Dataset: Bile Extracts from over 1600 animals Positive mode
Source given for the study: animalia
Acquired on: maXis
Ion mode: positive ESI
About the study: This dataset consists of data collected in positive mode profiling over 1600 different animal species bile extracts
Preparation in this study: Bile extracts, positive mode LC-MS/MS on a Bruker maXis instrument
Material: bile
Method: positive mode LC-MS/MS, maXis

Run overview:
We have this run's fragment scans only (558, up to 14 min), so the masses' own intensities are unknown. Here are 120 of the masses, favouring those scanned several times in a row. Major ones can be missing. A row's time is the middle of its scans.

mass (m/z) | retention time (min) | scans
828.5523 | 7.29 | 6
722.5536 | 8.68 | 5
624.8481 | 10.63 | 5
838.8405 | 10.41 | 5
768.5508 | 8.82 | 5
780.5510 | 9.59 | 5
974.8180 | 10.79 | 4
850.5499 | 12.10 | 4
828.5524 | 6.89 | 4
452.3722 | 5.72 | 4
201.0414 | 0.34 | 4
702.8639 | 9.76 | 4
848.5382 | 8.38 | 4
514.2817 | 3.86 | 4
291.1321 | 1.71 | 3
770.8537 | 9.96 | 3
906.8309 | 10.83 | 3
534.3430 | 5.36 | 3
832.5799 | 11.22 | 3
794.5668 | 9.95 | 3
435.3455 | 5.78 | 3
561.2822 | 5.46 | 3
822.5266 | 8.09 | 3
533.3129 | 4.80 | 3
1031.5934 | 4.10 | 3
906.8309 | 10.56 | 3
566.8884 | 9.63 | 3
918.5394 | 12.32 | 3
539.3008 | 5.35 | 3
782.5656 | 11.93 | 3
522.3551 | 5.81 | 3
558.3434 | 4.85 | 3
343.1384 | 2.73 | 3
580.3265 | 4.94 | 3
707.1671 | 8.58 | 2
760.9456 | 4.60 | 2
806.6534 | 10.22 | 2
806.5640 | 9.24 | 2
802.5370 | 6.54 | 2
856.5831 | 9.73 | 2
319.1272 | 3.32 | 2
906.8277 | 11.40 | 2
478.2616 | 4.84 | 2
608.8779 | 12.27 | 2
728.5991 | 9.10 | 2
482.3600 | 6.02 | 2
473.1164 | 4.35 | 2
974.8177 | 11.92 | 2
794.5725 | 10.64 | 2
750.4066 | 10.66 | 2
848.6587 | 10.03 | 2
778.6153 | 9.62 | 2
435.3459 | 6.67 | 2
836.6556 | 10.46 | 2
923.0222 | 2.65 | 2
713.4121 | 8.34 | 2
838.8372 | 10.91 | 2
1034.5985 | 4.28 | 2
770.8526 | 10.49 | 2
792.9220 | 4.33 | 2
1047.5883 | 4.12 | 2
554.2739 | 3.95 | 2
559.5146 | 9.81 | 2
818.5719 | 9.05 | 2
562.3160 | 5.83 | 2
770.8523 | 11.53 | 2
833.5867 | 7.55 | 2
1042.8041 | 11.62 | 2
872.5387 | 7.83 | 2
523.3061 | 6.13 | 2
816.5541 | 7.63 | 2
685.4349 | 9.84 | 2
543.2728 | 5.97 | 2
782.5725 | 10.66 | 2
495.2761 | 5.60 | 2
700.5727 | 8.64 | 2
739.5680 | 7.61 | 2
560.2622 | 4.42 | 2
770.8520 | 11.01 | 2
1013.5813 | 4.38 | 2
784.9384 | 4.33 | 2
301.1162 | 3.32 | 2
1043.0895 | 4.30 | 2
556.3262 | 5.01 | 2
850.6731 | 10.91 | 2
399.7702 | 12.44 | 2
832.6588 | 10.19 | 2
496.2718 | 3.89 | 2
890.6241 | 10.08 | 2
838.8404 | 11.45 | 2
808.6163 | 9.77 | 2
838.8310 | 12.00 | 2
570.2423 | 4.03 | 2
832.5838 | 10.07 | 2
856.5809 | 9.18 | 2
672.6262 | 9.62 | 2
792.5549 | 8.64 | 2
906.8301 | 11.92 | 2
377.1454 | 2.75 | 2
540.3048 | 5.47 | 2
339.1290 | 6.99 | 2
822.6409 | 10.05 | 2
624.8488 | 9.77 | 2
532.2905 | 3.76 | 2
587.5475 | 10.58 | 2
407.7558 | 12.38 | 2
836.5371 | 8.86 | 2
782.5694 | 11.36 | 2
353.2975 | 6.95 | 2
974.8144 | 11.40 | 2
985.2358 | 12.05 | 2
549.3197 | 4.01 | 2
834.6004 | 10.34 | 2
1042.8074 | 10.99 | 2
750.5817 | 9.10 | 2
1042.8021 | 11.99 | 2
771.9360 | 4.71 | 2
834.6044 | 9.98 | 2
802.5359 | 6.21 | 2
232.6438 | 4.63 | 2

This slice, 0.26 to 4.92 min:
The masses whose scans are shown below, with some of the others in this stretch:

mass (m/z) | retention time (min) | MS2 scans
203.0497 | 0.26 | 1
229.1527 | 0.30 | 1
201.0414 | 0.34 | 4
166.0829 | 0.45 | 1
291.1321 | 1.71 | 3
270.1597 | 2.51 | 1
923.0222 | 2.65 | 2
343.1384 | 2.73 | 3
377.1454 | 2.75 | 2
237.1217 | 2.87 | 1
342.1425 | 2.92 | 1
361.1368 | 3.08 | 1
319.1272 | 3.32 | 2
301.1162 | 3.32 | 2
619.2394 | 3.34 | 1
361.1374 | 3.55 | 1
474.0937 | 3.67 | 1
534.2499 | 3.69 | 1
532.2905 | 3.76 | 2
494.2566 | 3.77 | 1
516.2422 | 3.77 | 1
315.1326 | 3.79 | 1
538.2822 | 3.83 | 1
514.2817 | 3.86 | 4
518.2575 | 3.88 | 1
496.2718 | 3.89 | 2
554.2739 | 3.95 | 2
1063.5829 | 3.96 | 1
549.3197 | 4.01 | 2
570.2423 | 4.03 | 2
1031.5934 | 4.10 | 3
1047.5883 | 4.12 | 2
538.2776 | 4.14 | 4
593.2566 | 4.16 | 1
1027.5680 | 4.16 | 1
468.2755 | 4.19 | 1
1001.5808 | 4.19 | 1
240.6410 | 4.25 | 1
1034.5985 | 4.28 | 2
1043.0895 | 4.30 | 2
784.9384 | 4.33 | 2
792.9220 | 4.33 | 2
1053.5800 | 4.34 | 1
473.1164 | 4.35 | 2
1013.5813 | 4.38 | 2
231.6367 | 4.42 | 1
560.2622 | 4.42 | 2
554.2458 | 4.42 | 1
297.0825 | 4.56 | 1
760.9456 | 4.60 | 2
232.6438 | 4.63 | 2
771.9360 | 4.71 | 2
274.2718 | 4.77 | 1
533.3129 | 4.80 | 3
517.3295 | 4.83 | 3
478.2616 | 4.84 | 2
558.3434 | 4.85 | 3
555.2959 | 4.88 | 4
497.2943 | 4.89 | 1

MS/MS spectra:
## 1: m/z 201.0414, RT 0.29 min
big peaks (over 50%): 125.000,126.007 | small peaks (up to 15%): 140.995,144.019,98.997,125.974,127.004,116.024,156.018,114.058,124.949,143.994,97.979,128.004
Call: Reads as calcium adduct ion (CaC5H14O4Na+). (p = 0.58)

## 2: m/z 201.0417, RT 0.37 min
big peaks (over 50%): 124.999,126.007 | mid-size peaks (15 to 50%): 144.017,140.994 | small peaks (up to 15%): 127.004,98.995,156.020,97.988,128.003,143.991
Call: Reads as calcium adduct ion (CaC5H14O4Na+). (p = 0.58)

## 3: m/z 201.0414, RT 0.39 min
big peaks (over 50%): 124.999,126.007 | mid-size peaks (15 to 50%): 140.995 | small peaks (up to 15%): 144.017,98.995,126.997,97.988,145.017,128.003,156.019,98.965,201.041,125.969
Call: Reads as calcium adduct ion (CaC5H14O4Na+). (p = 0.58)

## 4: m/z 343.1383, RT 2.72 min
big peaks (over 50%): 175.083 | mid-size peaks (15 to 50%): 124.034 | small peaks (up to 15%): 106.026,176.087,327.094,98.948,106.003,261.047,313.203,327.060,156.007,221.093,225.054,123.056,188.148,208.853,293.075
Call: Tentatively 2,5-bis(pyridine-3-carbonylamino)pentanoic acid, O=C(NCCCC(NC(=O)c1cccnc1)C(=O)O)c1cccnc1 (C17H18N4O4, [M+H]+). A better scan would help confirm this. (p = 0.64).
Fragment ions: m/z 225.054 C14H9O3+ | m/z 221.093 C11H13N2O3+ | m/z 175.083 C5H11N4O3+ | m/z 106.003 C4N3O+
Structure candidates for C17H18N4O4 [M+H]+, most likely first: 2,5-bis(pyridine-3-carbonylamino)pentanoic acid, O=C(NCCCC(NC(=O)c1cccnc1)C(=O)O)c1cccnc1, p=64% | something else, p=36%

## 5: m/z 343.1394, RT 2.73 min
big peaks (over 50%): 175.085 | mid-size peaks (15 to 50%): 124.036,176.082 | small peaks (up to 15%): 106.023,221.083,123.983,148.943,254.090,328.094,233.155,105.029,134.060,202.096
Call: Tentatively 2,5-bis(pyridine-3-carbonylamino)pentanoic acid, O=C(NCCCC(NC(=O)c1cccnc1)C(=O)O)c1cccnc1 (C17H18N4O4, [M+H]+). A better scan would help confirm this. (p = 0.64).
Fragment ions: m/z 221.083 C13H9N4+ | m/z 176.082 C9H10N3O+ | m/z 175.085 C10H11N2O+
Structure candidates for C17H18N4O4 [M+H]+, most likely first: 2,5-bis(pyridine-3-carbonylamino)pentanoic acid, O=C(NCCCC(NC(=O)c1cccnc1)C(=O)O)c1cccnc1, p=64% | something else, p=36%

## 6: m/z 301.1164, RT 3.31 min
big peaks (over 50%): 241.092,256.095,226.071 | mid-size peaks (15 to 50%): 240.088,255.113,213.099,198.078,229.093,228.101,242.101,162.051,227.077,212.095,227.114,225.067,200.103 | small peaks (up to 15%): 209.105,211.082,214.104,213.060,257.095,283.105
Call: Likely formula C16H16N2O4 ([M+H]+, ion C16H17N2O4+). (p = 0.71).
Fragment ions: m/z 283.105 C16H15N2O3+ (loss of H2O) | m/z 256.095 C15H14NO3+ (loss of CH3NO) | m/z 255.113 C15H15N2O2+ (loss of CH2O2) | m/z 228.101 C14H14NO2+ (loss of C2H3NO2) | m/z 225.067 C13H9N2O2+ (loss of C3H8O2)
Structure candidates for C16H16N2O4 [M+H]+, most likely first: C=CC1=C(C)C(=CC2=NC(=O)C(CCC(=O)O)=C2C)NC1=O, p=14% | CCc1cc(=O)n(C)c2c1C(=O)C1=C(NC(O)C=C1C)C2=O, p=4% | something else, p=82%

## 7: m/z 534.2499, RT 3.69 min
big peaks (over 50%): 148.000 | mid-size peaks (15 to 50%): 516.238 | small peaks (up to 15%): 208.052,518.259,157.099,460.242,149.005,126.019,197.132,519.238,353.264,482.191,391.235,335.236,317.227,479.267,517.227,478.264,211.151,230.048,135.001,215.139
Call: Ion formula probably C26H41NNaO7S+. Another ion of the same compound would help confirm this. (p = 0.79).
Fragment ions: m/z 517.227 C26H38NaO7S+ (loss of NH3) | m/z 516.238 C26H39NNaO6S+ (loss of H2O) | m/z 230.048 C9H12NO4S+ | m/z 215.139 C13H20NaO+ | m/z 211.151 C13H23S+ | m/z 148.000 C5H3NNaO3+ | m/z 126.019 C5H4NO3+

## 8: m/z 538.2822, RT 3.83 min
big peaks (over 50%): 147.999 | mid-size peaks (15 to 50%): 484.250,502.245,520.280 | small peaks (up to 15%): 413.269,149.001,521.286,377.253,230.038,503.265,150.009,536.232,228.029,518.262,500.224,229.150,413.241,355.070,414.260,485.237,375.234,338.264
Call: Ion formula probably C26H45NNaO7S+. (p = 0.76).
Fragment ions: m/z 338.264 C18H37NNaO3+ | m/z 147.999 C5H3NNaO3+

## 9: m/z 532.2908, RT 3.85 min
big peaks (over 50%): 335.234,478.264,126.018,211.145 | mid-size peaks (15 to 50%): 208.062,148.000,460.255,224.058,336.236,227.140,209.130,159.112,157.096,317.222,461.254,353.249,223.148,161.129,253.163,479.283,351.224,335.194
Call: Likely formula C26H45NO8S ([M+H]+, ion C26H46NO8S+). (p = 0.82).
Fragment ions: m/z 478.264 C26H40NO5S+ (loss of 3 H2O) | m/z 461.254 C23H41O7S+ (loss of C3H5NO) | m/z 460.255 C26H38NO4S+ | m/z 335.234 C24H31O+ | m/z 224.058 C7H14NO5S+ | m/z 223.148 C17H19+ | m/z 126.018 C5H4NO3+

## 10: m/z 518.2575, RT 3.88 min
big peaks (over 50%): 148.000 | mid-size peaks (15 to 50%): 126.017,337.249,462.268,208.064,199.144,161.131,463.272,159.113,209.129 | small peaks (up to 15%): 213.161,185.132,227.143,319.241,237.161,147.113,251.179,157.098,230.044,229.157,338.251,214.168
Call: Ion formula probably C26H41NNaO6S+. Another ion of the same compound would help confirm this. (p = 0.77).
Fragment ions: m/z 208.064 C7H14NO4S+ | m/z 185.132 C14H17+ | m/z 148.000 C5H3NNaO3+

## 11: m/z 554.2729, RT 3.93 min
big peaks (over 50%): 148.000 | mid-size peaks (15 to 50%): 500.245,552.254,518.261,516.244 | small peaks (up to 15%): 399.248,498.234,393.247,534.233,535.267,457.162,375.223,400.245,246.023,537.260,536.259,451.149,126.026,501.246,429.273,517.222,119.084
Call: Ion formula probably C26H45NNaO8S+. (p = 0.62). Class: Steroids and steroid derivatives.
Fragment ions: m/z 399.248 C23H36NaO4+ | m/z 148.000 C5H3NNaO3+

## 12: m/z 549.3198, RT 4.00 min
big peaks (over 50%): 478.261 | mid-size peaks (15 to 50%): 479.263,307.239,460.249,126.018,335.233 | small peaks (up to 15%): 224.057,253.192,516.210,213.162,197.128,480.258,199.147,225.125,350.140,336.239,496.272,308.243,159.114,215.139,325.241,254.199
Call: Ion formula probably C26H49N2O8S+. (p = 0.72).
Fragment ions: m/z 496.272 C26H42NO6S+ (loss of 2 H2O + NH3) | m/z 480.258 C22H42NO8S+ (loss of C4H7N) | m/z 478.261 C26H40NO5S+ | m/z 460.249 C26H38NO4S+ | m/z 253.192 C14H25N2O2+ | m/z 224.057 C7H14NO5S+ | m/z 215.139 C10H19N2O3+ | m/z 213.162 C16H21+ | m/z 199.147 C15H19+ | m/z 197.128 C10H17N2O2+ | m/z 126.018 C5H4NO3+
Structure candidates for C26H45NO8S [M+NH4]+, most likely first: CC(CC(O)C(=O)NCCS(=O)(=O)O)C1CCC2C3C(O)CC4CC(O)CCC4(C)C3CC(O)C12C, p=11% | CC(CC(O)C(=O)NCCS(=O)(=O)O)C1CC(O)C2C3C(O)CC4CC(O)CCC4(C)C3CCC12C, p=3% | something else, p=86%

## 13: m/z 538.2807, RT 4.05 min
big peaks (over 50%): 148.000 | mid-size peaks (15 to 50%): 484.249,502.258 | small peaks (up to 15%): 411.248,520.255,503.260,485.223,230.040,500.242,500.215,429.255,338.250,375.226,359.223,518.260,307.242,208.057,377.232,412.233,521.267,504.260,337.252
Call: Likely Taurocholic acid, CC(CCC(=O)NCCS(=O)(=O)O)C1CCC2C3C(O)CC4CC(O)CCC4(C)C3CC(O)C12C or a close isomer (C26H45NO7S, [M+Na]+). (p = 0.82).
Fragment ions: m/z 208.057 C8H11NNaO4+ | m/z 148.000 C5H3NNaO3+
Structure candidates for C26H45NO7S [M+Na]+, most likely first: Taurocholic acid, CC(CCC(=O)NCCS(=O)(=O)O)C1CCC2C3C(O)CC4CC(O)CCC4(C)C3CC(O)C12C, p=20% | CC(CCC(=O)NCCS(=O)(=O)O)C1CCC2(O)C3C(O)CC4CC(O)CCC4(C)C3CCC12C, p=5% | CC(CCC(=O)NCCS(=O)(=O)O)C1CCC2C3C(O)CC4CC(O)CCC4(C)C3(O)CCC12C, p=5% | taurohyocholic acid, CC(CCC(=O)NCCS(=O)(=O)O)C1CCC2C3C(O)C(O)C4CC(O)CCC4(C)C3CCC12C, p=4% | something else, p=66%

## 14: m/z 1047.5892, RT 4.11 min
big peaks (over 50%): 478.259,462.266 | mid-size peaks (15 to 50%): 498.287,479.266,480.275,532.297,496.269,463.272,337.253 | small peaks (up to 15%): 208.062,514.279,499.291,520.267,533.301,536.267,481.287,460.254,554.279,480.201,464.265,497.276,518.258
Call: Ion formula probably C56H91N2O12S2+. Another ion of the same compound would help confirm this. (p = 0.70)

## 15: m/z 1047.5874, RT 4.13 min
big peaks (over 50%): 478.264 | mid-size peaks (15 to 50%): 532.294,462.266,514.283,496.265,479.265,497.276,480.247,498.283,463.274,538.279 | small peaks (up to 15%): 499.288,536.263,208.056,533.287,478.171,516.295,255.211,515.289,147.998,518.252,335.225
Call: Ion formula probably C56H91N2O12S2+. Another ion of the same compound would help confirm this. (p = 0.66).
Fragment ions: m/z 335.225 C17H35O4S+ | m/z 255.211 C19H27+

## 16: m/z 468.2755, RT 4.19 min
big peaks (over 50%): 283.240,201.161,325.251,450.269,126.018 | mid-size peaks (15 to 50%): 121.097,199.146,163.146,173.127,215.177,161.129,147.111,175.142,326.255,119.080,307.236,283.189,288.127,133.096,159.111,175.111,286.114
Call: Likely CC(CC(=O)NCCS(=O)(=O)O)C1CCC2C3C(O)CC4CC(O)CCC4(C)C3CCC12C or a close isomer (C25H43NO6S, [M+H-H2O]+). (p = 0.88). Class: Steroids and steroid derivatives. A better scan would help confirm this.
Fragment ions: m/z 450.269 C25H40NO4S+ (loss of H2O) | m/z 325.251 C23H33O+ | m/z 288.127 C13H22NO4S+ | m/z 283.240 C21H31+ | m/z 283.189 C16H27O4+ | m/z 215.177 C16H23+ | m/z 199.146 C15H19+ | m/z 175.111 C12H15O+ | m/z 126.018 C5H4NO3+
Structure candidates for C25H43NO6S [M+H-H2O]+, most likely first: CC(CC(=O)NCCS(=O)(=O)O)C1CCC2C3C(O)CC4CC(O)CCC4(C)C3CCC12C, p=20% | something else, p=80%

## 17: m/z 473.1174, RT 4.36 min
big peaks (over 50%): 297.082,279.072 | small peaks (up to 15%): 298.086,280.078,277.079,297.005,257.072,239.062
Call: Likely formula C20H19F3N2O8 ([M+H]+, ion C20H20F3N2O8+). (p = 0.73)

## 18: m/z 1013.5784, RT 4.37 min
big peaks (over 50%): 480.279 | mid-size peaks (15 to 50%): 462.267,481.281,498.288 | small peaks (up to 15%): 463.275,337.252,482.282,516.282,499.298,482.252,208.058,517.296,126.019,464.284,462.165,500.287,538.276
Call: Ion formula probably C52H89N2O13S2+. Another ion of the same compound would help confirm this. (p = 0.63)

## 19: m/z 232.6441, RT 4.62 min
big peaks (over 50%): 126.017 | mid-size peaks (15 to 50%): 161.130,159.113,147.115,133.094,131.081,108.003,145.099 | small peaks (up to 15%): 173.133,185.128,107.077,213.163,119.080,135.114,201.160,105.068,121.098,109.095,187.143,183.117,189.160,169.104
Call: No annotation.

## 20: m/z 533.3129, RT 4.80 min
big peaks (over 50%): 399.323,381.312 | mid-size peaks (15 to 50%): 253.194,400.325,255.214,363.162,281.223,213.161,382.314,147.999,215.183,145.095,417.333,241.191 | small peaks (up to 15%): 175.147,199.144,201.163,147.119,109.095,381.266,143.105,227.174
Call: The ion is C27H49O8S+. A better scan would help confirm this. Much of the strong signal is not assigned to this ion.

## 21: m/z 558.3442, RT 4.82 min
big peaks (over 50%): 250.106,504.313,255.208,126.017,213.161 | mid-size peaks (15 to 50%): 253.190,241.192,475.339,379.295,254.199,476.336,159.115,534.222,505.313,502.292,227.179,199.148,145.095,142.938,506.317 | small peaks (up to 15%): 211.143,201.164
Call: Tentatively CC(CCCC(C)C1CCC2C3C(O)CC4CC(O)CCC4(C)C3CC(O)C12C)C(=O)NCCS(=O)(=O)O or a related isomer (C29H51NO7S, [M+H]+). (p = 0.51).
Fragment ions: m/z 504.313 C29H46NO4S+ (loss of 3 H2O) | m/z 475.339 C29H47O5+ | m/z 255.208 C19H27+ | m/z 250.106 C13H16NO4+ | m/z 227.179 C17H23+ | m/z 201.164 C15H21+ | m/z 199.148 C15H19+
Structure candidates for C29H51NO7S [M+H]+, most likely first: CC(CCCC(C)C1CCC2C3C(O)CC4CC(O)CCC4(C)C3CC(O)C12C)C(=O)NCCS(=O)(=O)O, p=26% | CC(CCCC(C)C1C(O)CC2C3C(O)CC4CC(O)CCC4(C)C3CCC21C)C(=O)NCCS(=O)(=O)O (in silico), p=6% | CC(CCCC(C)C1CCC2C3C(O)CC4CC(O)CC(O)C4(C)C3CCC12C)C(=O)NCCS(=O)(=O)O, p=5% | something else, p=63%

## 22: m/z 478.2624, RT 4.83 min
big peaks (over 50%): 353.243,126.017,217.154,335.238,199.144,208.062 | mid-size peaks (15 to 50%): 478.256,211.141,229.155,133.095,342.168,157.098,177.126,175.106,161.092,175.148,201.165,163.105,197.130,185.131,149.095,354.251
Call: Ion formula probably C26H40NO5S+. A better scan would help confirm this. Much of the strong signal is not assigned to this ion.

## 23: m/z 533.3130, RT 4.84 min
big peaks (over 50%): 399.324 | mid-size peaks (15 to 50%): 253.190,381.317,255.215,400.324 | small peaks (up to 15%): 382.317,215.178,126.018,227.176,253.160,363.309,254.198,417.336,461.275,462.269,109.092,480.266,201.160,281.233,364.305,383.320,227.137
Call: The ion is C27H49O8S+. Much of the strong signal is not assigned to this ion.

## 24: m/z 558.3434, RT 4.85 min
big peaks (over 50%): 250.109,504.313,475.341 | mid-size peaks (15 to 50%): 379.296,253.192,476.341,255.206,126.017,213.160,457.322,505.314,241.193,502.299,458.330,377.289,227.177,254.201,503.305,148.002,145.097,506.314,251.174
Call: Tentatively CC(CCCC(C)C1CCC2C3C(O)CC4CC(O)CCC4(C)C3CC(O)C12C)C(=O)NCCS(=O)(=O)O or a related isomer (C29H51NO7S, [M+H]+). (p = 0.50).
Fragment ions: m/z 506.314 C25H48NO7S+ (loss of C4H4) | m/z 504.313 C29H46NO4S+ (loss of 3 H2O) | m/z 503.305 C26H47O7S+ (loss of C3H5N) | m/z 476.341 C25H50NO5S+ (loss of C4H2O2) | m/z 379.296 C27H39O+ | m/z 241.193 C18H25+ | m/z 227.177 C17H23+ | m/z 126.017 C5H4NO3+
Structure candidates for C29H51NO7S [M+H]+, most likely first: CC(CCCC(C)C1CCC2C3C(O)CC4CC(O)CCC4(C)C3CC(O)C12C)C(=O)NCCS(=O)(=O)O, p=39% | something else, p=61%

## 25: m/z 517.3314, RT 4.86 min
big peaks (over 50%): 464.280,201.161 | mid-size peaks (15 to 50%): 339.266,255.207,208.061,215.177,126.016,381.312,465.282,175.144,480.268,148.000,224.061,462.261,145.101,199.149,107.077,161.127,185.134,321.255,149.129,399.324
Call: Ion formula probably C26H49N2O6S+. (p = 0.58). Class: Steroids and steroid derivatives.
Fragment ions: m/z 464.280 C26H42NO4S+ (loss of 2 H2O + NH3) | m/z 399.324 C22H43N2O4+ | m/z 381.312 C22H41N2O3+ | m/z 255.207 C14H27N2O2+ | m/z 215.177 C11H23N2O2+ | m/z 208.061 C10H10NO4+ | m/z 201.161 C10H21N2O2+ | m/z 199.149 C15H19+ | m/z 175.144 C8H19N2O2+ | m/z 149.129 C6H17N2O2+ | m/z 145.101 C11H13+
Structure candidates for C26H45NO6S [M+NH4]+, most likely first: CC(CCC(=O)NCCS(=O)(=O)O)C1CCC2C1C(C)CC1C2C(O)CC2CC(O)CCC21C, p=5% | Taurodeoxycholic acid, CC(CCC(=O)NCCS(=O)(=O)O)C1CCC2C3CCC4CC(O)CCC4(C)C3CC(O)C12C, p=4% | CC(CCC(=O)NCCS(=O)(=O)O)C1CCC2C3C(O)CC4C(O)CCCC4(C)C3CCC12C, p=3% | something else, p=88%

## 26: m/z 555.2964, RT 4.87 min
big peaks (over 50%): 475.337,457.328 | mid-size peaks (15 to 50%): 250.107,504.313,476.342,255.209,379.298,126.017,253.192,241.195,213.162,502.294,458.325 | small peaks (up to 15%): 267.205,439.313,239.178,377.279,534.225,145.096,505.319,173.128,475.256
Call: Likely formula C27H48O8S ([M+Na]+, ion C27H48NaO8S+). (p = 0.81).
Fragment ions: m/z 475.337 C27H48NaO5+ (loss of SO3) | m/z 457.328 C27H46NaO4+ (loss of H2O4S)

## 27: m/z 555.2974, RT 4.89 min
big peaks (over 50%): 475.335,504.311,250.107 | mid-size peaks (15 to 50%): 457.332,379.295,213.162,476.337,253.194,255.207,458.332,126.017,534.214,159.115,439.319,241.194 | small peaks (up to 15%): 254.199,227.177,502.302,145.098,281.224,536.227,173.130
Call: Likely formula C27H48O8S ([M+Na]+, ion C27H48NaO8S+). (p = 0.82).
Fragment ions: m/z 475.335 C27H48NaO5+ (loss of SO3) | m/z 457.332 C27H46NaO4+ (loss of H2O4S)

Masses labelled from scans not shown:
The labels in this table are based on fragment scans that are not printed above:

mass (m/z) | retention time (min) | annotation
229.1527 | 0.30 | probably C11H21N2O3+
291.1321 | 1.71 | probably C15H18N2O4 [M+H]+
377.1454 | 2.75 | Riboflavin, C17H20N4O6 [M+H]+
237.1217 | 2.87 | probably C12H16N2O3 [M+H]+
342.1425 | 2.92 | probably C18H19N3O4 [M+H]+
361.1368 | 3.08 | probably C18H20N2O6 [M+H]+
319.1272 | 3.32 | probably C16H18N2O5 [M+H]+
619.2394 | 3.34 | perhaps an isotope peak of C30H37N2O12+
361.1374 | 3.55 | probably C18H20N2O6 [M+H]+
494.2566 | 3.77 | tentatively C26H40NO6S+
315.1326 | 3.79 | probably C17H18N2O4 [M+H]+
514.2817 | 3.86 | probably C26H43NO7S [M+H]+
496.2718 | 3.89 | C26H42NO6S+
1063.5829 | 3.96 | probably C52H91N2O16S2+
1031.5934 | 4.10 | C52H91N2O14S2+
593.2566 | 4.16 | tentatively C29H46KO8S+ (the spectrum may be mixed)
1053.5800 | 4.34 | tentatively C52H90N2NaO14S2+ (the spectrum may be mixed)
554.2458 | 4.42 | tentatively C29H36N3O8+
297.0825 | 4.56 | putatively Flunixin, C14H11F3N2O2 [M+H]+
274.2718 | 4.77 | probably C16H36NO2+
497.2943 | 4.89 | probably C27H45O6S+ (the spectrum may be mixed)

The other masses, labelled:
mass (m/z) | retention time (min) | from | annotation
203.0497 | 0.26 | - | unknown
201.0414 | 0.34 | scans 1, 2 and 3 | probably a calcium adduct ion
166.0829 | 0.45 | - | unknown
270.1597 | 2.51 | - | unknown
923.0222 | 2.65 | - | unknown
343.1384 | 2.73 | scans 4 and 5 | tentatively 2,5-bis(pyridine-3-carbonylamino)pentanoic acid, C17H18N4O4 [M+H]+
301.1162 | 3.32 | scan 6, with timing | probably [M+H-H2O]+ of the molecule that gives 319.1272 (C16H18N2O5)
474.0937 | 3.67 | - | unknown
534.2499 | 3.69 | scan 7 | tentatively C26H41NNaO7S+
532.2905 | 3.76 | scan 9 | probably C26H45NO8S [M+H]+
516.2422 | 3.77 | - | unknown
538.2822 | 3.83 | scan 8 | tentatively C26H45NNaO7S+
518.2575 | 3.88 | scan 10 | tentatively C26H41NNaO6S+
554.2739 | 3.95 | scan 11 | tentatively C26H45NNaO8S+
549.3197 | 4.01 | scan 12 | tentatively C26H49N2O8S+
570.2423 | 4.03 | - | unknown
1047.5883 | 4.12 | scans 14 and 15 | tentatively C56H91N2O12S2+
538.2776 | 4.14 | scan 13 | likely Taurocholic acid or an isomer, C26H45NO7S [M+Na]+
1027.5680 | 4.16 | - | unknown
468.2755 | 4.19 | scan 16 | likely CC(CC(=O)NCCS(=O)(=O)O)C1CCC2C3C(O)CC4CC(O)CCC4(C)C3CCC12C or an isomer, C25H43NO6S [M+H-H2O]+
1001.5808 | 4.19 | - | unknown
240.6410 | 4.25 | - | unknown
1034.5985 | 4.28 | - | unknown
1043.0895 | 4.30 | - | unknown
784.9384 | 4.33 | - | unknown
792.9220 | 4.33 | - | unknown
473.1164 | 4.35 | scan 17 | probably C20H19F3N2O8 [M+H]+
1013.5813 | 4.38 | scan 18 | tentatively C52H89N2O13S2+
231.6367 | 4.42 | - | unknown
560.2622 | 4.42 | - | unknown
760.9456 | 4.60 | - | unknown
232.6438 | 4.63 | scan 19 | unknown
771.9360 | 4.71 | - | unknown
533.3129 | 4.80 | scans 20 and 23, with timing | probably [M+H]+ of the molecule that gives 555.2959 (C27H48O8S)
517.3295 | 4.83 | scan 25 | tentatively C26H49N2O6S+
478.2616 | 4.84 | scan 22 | tentatively C26H40NO5S+ (the spectrum may be mixed)
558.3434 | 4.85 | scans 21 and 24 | tentatively CC(CCCC(C)C1CCC2C3C(O)CC4CC(O)CCC4(C)C3CC(O)C12C)C(=O)NCCS(=O)(=O)O or an isomer, C29H51NO7S [M+H]+
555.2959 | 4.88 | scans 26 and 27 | probably C27H48O8S [M+Na]+

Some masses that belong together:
- At 3.32 min, 2 masses probably come from one molecule, C16H18N2O5: 319.1272 [M+H]+ and 301.1162 [M+H-H2O]+.
- At 4.88 min, 2 masses probably come from one molecule, C27H48O8S: 555.2959 [M+Na]+ and 533.3129 [M+H]+.